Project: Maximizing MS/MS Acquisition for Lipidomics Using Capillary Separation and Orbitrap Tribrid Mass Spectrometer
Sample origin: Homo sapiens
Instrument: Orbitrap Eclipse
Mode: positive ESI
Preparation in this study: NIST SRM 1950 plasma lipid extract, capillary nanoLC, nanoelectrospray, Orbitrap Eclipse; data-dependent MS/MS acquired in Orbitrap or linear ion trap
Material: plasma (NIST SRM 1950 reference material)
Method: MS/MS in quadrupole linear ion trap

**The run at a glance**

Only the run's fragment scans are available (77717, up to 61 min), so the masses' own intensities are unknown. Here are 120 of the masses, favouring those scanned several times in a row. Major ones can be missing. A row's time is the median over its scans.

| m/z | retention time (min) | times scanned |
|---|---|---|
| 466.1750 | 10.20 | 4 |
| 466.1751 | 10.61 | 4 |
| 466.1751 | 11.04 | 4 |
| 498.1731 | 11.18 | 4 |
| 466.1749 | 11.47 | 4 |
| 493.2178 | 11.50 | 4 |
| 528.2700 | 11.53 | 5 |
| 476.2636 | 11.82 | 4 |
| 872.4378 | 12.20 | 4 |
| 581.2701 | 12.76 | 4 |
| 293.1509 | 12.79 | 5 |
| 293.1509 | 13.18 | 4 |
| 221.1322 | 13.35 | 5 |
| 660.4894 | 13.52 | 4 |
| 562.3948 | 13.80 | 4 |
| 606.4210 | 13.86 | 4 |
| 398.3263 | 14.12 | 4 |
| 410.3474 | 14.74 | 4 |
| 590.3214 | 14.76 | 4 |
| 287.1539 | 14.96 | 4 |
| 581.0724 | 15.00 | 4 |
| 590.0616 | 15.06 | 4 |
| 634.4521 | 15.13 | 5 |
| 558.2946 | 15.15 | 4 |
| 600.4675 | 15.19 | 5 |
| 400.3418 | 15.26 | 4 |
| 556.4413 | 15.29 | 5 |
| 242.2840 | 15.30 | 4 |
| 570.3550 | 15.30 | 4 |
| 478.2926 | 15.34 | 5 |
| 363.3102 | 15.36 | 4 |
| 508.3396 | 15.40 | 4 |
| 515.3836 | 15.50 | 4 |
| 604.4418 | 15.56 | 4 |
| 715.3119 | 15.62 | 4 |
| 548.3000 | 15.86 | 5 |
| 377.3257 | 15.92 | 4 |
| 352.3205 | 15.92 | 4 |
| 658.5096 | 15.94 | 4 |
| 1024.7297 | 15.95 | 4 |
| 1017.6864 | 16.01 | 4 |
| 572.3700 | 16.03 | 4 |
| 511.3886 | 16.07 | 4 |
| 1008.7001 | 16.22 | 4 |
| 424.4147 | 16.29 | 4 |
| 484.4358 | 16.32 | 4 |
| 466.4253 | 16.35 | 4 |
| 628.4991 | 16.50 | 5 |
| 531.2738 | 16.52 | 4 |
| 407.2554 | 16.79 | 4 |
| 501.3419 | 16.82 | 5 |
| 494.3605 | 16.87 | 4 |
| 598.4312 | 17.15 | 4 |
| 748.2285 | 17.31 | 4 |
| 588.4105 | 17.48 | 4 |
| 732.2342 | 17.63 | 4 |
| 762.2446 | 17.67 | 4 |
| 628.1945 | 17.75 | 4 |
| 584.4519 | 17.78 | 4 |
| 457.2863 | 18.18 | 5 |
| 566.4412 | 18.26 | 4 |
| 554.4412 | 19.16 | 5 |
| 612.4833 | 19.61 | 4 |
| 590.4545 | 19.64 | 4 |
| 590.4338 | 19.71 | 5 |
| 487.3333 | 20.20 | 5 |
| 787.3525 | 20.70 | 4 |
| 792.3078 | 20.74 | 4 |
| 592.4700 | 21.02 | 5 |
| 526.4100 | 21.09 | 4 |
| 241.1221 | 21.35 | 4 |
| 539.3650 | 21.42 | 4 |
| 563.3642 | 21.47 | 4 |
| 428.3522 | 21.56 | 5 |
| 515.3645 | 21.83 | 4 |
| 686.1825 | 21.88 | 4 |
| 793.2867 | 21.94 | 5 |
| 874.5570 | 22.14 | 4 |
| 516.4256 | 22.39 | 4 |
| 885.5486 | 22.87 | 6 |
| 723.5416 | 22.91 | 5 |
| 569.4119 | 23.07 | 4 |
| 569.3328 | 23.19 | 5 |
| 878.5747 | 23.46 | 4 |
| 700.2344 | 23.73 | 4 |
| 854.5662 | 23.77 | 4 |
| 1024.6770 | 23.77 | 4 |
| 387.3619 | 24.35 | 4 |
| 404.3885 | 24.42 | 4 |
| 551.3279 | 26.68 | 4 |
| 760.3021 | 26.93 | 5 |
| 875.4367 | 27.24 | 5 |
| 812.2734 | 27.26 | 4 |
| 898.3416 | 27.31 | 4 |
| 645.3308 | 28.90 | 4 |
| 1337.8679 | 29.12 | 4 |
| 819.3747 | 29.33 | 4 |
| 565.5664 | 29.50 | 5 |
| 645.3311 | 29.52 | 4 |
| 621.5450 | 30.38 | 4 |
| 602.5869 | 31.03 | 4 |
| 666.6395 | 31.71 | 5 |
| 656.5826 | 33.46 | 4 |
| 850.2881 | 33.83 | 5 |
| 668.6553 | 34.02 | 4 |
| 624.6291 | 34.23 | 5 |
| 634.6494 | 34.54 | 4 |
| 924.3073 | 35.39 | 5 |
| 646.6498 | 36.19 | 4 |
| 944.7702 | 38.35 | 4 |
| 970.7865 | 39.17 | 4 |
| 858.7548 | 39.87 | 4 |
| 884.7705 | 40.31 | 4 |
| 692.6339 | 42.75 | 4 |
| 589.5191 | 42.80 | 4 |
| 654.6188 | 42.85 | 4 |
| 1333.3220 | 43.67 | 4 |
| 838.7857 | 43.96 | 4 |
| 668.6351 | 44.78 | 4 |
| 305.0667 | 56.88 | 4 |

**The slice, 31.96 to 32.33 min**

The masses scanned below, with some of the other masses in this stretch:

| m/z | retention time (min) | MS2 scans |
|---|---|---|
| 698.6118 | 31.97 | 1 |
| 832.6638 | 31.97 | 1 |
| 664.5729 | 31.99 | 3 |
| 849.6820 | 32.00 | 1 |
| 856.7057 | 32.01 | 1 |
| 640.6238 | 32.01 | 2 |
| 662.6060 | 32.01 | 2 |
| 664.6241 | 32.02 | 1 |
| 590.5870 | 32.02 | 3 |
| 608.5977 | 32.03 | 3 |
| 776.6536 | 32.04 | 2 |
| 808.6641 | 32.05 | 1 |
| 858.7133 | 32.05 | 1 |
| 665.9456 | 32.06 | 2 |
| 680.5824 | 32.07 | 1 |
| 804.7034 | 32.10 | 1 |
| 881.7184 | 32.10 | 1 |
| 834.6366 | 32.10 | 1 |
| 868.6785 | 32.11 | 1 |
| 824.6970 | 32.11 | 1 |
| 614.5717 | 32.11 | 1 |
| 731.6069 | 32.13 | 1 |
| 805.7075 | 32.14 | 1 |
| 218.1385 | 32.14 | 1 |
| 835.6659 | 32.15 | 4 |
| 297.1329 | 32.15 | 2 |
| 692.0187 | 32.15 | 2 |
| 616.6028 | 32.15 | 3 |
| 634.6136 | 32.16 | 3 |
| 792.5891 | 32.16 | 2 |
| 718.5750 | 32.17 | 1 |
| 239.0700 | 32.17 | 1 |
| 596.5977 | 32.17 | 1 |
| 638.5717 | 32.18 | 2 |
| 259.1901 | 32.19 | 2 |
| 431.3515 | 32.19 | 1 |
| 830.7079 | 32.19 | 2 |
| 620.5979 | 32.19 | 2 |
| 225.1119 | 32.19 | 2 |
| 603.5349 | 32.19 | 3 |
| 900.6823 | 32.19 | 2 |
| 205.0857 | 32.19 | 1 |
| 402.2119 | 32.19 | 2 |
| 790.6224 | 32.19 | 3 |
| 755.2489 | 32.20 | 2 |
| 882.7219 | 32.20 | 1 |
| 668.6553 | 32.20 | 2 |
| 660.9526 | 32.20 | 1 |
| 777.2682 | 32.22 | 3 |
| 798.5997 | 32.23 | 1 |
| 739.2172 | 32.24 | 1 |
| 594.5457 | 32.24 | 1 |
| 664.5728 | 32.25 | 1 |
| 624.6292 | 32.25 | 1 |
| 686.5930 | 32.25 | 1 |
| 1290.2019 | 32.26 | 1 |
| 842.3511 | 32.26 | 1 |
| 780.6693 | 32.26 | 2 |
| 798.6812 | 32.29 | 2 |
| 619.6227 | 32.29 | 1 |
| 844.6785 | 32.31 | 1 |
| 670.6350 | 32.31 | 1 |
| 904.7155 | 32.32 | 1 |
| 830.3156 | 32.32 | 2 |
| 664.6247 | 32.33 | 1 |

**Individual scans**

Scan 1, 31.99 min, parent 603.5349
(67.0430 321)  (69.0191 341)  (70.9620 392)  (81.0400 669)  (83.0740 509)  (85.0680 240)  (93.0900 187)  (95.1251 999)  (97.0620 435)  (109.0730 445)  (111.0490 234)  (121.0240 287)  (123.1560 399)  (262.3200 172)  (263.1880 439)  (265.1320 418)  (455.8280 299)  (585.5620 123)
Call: Tentative composition C39H71O4+. This scan alone may not settle the call.

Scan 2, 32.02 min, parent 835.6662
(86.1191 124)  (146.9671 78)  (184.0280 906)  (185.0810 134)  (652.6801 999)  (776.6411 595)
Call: Likely formula C47H93N2O6P ([M+Na]+, ion C47H93N2NaO6P+). This scan alone may not settle the call. Confidence 0.86.

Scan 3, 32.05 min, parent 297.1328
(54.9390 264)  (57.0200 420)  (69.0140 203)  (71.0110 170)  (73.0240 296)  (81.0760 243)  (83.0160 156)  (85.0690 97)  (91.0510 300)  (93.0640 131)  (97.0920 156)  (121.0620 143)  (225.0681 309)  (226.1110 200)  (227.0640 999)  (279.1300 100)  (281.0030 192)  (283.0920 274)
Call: Unassigned.

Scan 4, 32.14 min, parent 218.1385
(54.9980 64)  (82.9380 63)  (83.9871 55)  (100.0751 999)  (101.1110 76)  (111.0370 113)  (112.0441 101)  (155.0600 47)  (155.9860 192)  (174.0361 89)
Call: The ion is C10H20NO4+. Confidence 0.91.
Peaks: 100.0751 C5H10NO+

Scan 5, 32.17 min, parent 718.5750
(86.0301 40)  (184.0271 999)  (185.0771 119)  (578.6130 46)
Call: Tentative composition C40H81NO7P+. Confidence 0.64.
Peaks: 184.0271 C8H9O3P+•

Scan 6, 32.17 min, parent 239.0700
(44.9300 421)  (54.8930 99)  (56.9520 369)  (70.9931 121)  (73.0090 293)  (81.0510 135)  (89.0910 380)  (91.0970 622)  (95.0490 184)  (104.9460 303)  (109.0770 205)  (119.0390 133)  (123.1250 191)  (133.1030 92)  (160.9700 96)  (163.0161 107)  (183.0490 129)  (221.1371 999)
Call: Unassigned.

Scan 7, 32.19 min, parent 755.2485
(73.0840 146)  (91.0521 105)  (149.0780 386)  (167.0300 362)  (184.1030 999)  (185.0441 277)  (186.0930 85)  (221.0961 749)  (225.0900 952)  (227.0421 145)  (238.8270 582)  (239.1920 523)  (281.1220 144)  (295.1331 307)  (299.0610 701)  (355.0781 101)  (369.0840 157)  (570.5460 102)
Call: Reads as siloxane background ion. This scan alone may not settle the call. Confidence 0.93.

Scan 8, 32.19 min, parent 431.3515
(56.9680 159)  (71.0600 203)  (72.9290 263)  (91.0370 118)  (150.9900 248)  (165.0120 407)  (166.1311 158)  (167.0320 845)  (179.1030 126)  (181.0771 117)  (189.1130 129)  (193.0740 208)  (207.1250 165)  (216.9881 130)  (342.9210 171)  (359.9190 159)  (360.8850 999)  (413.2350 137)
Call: Tentative composition C28H47O3+. This scan alone may not settle the call. Much of the strong signal is not assigned to this ion.

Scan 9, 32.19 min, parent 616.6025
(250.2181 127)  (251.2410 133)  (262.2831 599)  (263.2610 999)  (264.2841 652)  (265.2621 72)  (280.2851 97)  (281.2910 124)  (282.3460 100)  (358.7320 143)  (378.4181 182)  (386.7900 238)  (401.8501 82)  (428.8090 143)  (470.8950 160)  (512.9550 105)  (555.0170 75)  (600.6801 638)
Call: The ion is C41H78NO2+. This scan alone may not settle the call. Much of the strong signal is not assigned to this ion.

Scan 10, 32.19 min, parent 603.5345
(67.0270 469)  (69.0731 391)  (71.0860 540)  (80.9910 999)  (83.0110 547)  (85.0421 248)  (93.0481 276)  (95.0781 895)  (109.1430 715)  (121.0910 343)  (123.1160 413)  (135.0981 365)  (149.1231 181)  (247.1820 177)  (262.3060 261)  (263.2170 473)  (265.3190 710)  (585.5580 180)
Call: Tentative composition C39H71O4+.

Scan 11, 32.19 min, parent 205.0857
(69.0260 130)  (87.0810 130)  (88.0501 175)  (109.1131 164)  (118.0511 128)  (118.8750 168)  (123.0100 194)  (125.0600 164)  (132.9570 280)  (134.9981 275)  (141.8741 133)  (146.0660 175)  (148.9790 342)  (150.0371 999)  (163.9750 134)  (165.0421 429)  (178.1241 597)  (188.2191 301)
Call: Unknown.

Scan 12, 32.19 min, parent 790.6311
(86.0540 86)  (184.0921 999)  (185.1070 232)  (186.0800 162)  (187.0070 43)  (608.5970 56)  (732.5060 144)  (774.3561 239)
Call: Tentative composition C44H89NO8P+. Much of the strong signal is not assigned to this ion.

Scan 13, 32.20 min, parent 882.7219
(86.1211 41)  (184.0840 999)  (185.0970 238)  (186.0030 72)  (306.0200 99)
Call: Tentative composition C52H99NO7P+. The selected precursor is its M+2 isotope peak.

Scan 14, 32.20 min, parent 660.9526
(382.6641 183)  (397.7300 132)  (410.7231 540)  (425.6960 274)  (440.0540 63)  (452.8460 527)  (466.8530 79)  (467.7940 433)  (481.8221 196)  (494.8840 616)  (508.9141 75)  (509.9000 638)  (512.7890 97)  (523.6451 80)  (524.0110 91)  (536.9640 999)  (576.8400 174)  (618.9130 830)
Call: Reads as inorganic or metal-containing ion. Confidence 0.65.

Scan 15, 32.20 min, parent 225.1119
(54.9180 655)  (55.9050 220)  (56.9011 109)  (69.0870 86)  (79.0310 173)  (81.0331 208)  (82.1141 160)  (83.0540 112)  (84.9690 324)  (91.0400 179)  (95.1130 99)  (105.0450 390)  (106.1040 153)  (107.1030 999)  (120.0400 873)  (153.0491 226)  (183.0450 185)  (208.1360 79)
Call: The ion is C12H17O4+. This scan alone may not settle the call. Much of the strong signal is not assigned to this ion.

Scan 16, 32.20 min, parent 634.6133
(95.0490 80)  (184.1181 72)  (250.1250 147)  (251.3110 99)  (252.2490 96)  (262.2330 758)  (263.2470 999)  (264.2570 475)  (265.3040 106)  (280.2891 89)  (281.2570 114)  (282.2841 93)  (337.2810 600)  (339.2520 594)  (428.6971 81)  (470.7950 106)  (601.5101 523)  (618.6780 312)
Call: The ion is C41H80NO3+. This scan alone may not settle the call. Much of the strong signal is not assigned to this ion.

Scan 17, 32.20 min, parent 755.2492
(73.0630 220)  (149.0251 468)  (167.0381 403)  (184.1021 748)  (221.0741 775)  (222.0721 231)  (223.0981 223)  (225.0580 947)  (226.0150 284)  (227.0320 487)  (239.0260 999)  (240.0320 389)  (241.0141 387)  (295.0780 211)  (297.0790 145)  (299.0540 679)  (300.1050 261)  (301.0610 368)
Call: Reads as siloxane background ion. This scan alone may not settle the call. Confidence 0.93.

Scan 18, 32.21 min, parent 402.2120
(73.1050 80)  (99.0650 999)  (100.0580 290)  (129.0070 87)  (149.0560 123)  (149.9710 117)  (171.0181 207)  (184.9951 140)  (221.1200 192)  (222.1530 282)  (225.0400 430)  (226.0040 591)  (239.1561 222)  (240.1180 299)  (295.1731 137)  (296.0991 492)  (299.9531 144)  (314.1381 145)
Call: Reads as siloxane background ion. This scan alone may not settle the call. Confidence 0.93.

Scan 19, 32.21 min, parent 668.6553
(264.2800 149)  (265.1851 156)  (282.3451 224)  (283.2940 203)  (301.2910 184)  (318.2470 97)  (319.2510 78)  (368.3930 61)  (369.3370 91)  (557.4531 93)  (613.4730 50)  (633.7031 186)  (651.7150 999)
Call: Tentative composition C42H86NO4+. Much of the strong signal is not assigned to this ion.

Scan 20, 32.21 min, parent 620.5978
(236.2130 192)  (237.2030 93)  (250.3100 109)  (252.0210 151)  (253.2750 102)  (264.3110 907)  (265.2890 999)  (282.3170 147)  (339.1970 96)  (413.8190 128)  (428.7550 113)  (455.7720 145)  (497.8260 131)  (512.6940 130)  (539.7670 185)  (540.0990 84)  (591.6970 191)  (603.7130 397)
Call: Tentative composition C40H78NO3+. Much of the strong signal is not assigned to this ion.

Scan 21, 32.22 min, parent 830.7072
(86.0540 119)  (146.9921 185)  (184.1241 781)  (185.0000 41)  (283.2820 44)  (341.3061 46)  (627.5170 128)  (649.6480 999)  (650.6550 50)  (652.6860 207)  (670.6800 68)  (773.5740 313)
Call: The ion is C48H96NO9+. Confidence 0.96. Class: Fatty Acyls. This scan alone may not settle the call.
Peaks: 146.9921 C4H3O6+; 184.1241 C14H16+•; 627.5170 C37H71O7+; 649.6480 C43H85O3+; 652.6860 C47H88+•

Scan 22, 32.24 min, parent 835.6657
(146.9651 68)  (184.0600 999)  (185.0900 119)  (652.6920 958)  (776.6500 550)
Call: The ion is C47H93N2NaO6P+. This scan alone may not settle the call.

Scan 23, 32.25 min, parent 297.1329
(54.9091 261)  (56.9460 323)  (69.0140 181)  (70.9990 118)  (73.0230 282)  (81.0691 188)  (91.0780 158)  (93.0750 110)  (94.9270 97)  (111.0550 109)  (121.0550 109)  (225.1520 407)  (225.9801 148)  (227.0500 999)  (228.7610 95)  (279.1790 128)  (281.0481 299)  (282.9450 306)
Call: Not annotated.

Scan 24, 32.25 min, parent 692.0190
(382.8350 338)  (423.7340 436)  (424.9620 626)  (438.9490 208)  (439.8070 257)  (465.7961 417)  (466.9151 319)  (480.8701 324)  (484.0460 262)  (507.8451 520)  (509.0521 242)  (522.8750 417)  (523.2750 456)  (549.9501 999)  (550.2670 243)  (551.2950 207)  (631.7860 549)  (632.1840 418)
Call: Reads as inorganic or metal-containing ion. Confidence 0.65.

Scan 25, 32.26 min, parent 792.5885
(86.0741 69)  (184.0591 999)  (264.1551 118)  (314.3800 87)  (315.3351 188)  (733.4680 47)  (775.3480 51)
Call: A weak lead: PC 38:4, C46H84NO8P, [M+H-H2O]+. This scan alone may not settle the call. Confidence 0.63.
Peaks: 184.0591 C8H10NO4+

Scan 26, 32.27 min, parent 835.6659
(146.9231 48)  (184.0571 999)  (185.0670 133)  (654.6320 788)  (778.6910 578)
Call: The ion is C47H93N2NaO6P+. This scan alone may not settle the call.

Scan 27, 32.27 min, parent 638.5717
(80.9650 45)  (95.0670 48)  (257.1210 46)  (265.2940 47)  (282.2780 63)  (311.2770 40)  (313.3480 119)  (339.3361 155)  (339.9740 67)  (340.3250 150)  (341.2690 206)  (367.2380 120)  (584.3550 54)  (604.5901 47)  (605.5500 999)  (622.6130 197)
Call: Tentative composition C39H76NO5+.

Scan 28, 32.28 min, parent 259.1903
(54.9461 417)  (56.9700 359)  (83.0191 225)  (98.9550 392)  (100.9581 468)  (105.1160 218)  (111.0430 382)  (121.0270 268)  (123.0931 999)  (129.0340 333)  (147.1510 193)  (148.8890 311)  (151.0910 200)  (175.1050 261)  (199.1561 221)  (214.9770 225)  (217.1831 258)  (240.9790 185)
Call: Tentative composition C14H27O4+. Much of the strong signal is not assigned to this ion.

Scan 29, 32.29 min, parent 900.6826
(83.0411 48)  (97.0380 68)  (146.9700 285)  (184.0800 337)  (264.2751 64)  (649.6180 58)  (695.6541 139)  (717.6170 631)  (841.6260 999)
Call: Tentative composition C52H96NNaO7P+. Another ion of the same compound would help confirm this.

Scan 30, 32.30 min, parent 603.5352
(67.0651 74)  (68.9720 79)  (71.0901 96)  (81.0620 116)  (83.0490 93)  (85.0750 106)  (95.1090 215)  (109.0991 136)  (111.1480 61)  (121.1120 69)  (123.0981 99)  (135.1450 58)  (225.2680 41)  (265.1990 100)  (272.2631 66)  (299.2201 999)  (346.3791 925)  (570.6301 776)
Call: Tentative composition C39H71O4+. This scan alone may not settle the call.

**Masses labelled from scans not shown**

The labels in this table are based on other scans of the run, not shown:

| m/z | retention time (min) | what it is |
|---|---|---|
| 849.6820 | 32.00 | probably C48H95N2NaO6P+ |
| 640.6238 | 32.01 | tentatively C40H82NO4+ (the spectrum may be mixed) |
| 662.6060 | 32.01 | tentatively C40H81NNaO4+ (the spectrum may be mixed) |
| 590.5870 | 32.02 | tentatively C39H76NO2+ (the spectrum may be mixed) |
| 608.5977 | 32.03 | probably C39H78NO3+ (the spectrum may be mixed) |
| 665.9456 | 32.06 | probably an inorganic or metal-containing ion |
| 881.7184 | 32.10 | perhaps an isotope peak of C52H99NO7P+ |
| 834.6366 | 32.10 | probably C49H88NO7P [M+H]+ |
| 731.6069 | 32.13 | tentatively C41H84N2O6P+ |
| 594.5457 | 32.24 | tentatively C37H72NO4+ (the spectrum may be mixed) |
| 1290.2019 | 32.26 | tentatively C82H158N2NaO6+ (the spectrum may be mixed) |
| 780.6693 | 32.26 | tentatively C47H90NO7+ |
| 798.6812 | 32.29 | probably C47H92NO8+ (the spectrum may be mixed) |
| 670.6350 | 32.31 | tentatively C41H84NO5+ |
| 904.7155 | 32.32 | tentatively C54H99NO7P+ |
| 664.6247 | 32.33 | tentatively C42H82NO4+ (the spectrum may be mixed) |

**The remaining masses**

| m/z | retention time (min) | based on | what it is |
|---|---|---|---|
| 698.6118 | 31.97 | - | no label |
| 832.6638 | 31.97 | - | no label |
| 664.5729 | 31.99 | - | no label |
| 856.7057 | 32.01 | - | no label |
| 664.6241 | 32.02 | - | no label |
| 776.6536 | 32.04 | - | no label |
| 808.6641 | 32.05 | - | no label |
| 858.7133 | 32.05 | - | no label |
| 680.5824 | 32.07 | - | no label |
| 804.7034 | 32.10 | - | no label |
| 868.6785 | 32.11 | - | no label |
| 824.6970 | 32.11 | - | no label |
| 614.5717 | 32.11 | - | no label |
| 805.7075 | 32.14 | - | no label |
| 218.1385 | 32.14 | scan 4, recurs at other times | C10H20NO4+ (perhaps background, or a peak's tail) |
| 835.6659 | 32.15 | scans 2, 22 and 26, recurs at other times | probably C47H93N2O6P [M+Na]+ (perhaps background, or a peak's tail) |
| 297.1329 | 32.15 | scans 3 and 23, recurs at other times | no label (perhaps background, or a peak's tail) |
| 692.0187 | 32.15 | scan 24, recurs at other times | probably an inorganic or metal-containing ion (perhaps background, or a peak's tail) |
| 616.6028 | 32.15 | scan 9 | probably C41H78NO2+ (the spectrum may be mixed) |
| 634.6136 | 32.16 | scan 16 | probably C41H80NO3+ (the spectrum may be mixed) |
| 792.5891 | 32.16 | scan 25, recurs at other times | tentatively PC 38:4, C46H84NO8P [M+H-H2O]+ (perhaps background, or a peak's tail) |
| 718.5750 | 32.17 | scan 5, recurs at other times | tentatively C40H81NO7P+ (perhaps background, or a peak's tail) |
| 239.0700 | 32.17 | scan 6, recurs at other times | no label (perhaps background, or a peak's tail) |
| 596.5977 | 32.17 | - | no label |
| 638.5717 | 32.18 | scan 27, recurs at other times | tentatively C39H76NO5+ (perhaps background, or a peak's tail) |
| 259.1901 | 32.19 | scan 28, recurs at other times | tentatively C14H27O4+ (the spectrum may be mixed) (perhaps background, or a peak's tail) |
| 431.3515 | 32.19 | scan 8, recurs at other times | tentatively C28H47O3+ (the spectrum may be mixed) (perhaps background, or a peak's tail) |
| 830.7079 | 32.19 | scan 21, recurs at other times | probably C48H96NO9+ (perhaps background, or a peak's tail) |
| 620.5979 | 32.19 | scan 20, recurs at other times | tentatively C40H78NO3+ (the spectrum may be mixed) (perhaps background, or a peak's tail) |
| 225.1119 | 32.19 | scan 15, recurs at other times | probably C12H17O4+ (the spectrum may be mixed) (perhaps background, or a peak's tail) |
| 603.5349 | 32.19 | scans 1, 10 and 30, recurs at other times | tentatively C39H71O4+ (perhaps background, or a peak's tail) |
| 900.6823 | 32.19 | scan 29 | tentatively C52H96NNaO7P+ |
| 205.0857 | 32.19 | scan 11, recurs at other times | no label (perhaps background, or a peak's tail) |
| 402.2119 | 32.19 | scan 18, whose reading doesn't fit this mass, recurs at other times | no label (perhaps background, or a peak's tail) |
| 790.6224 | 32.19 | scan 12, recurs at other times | tentatively C44H89NO8P+ (the spectrum may be mixed) (perhaps background, or a peak's tail) |
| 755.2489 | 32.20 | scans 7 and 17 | probably a siloxane background ion |
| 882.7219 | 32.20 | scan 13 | perhaps an isotope peak of C52H99NO7P+ |
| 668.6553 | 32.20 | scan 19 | tentatively C42H86NO4+ (the spectrum may be mixed) |
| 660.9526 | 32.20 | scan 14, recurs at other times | probably an inorganic or metal-containing ion (perhaps background, or a peak's tail) |
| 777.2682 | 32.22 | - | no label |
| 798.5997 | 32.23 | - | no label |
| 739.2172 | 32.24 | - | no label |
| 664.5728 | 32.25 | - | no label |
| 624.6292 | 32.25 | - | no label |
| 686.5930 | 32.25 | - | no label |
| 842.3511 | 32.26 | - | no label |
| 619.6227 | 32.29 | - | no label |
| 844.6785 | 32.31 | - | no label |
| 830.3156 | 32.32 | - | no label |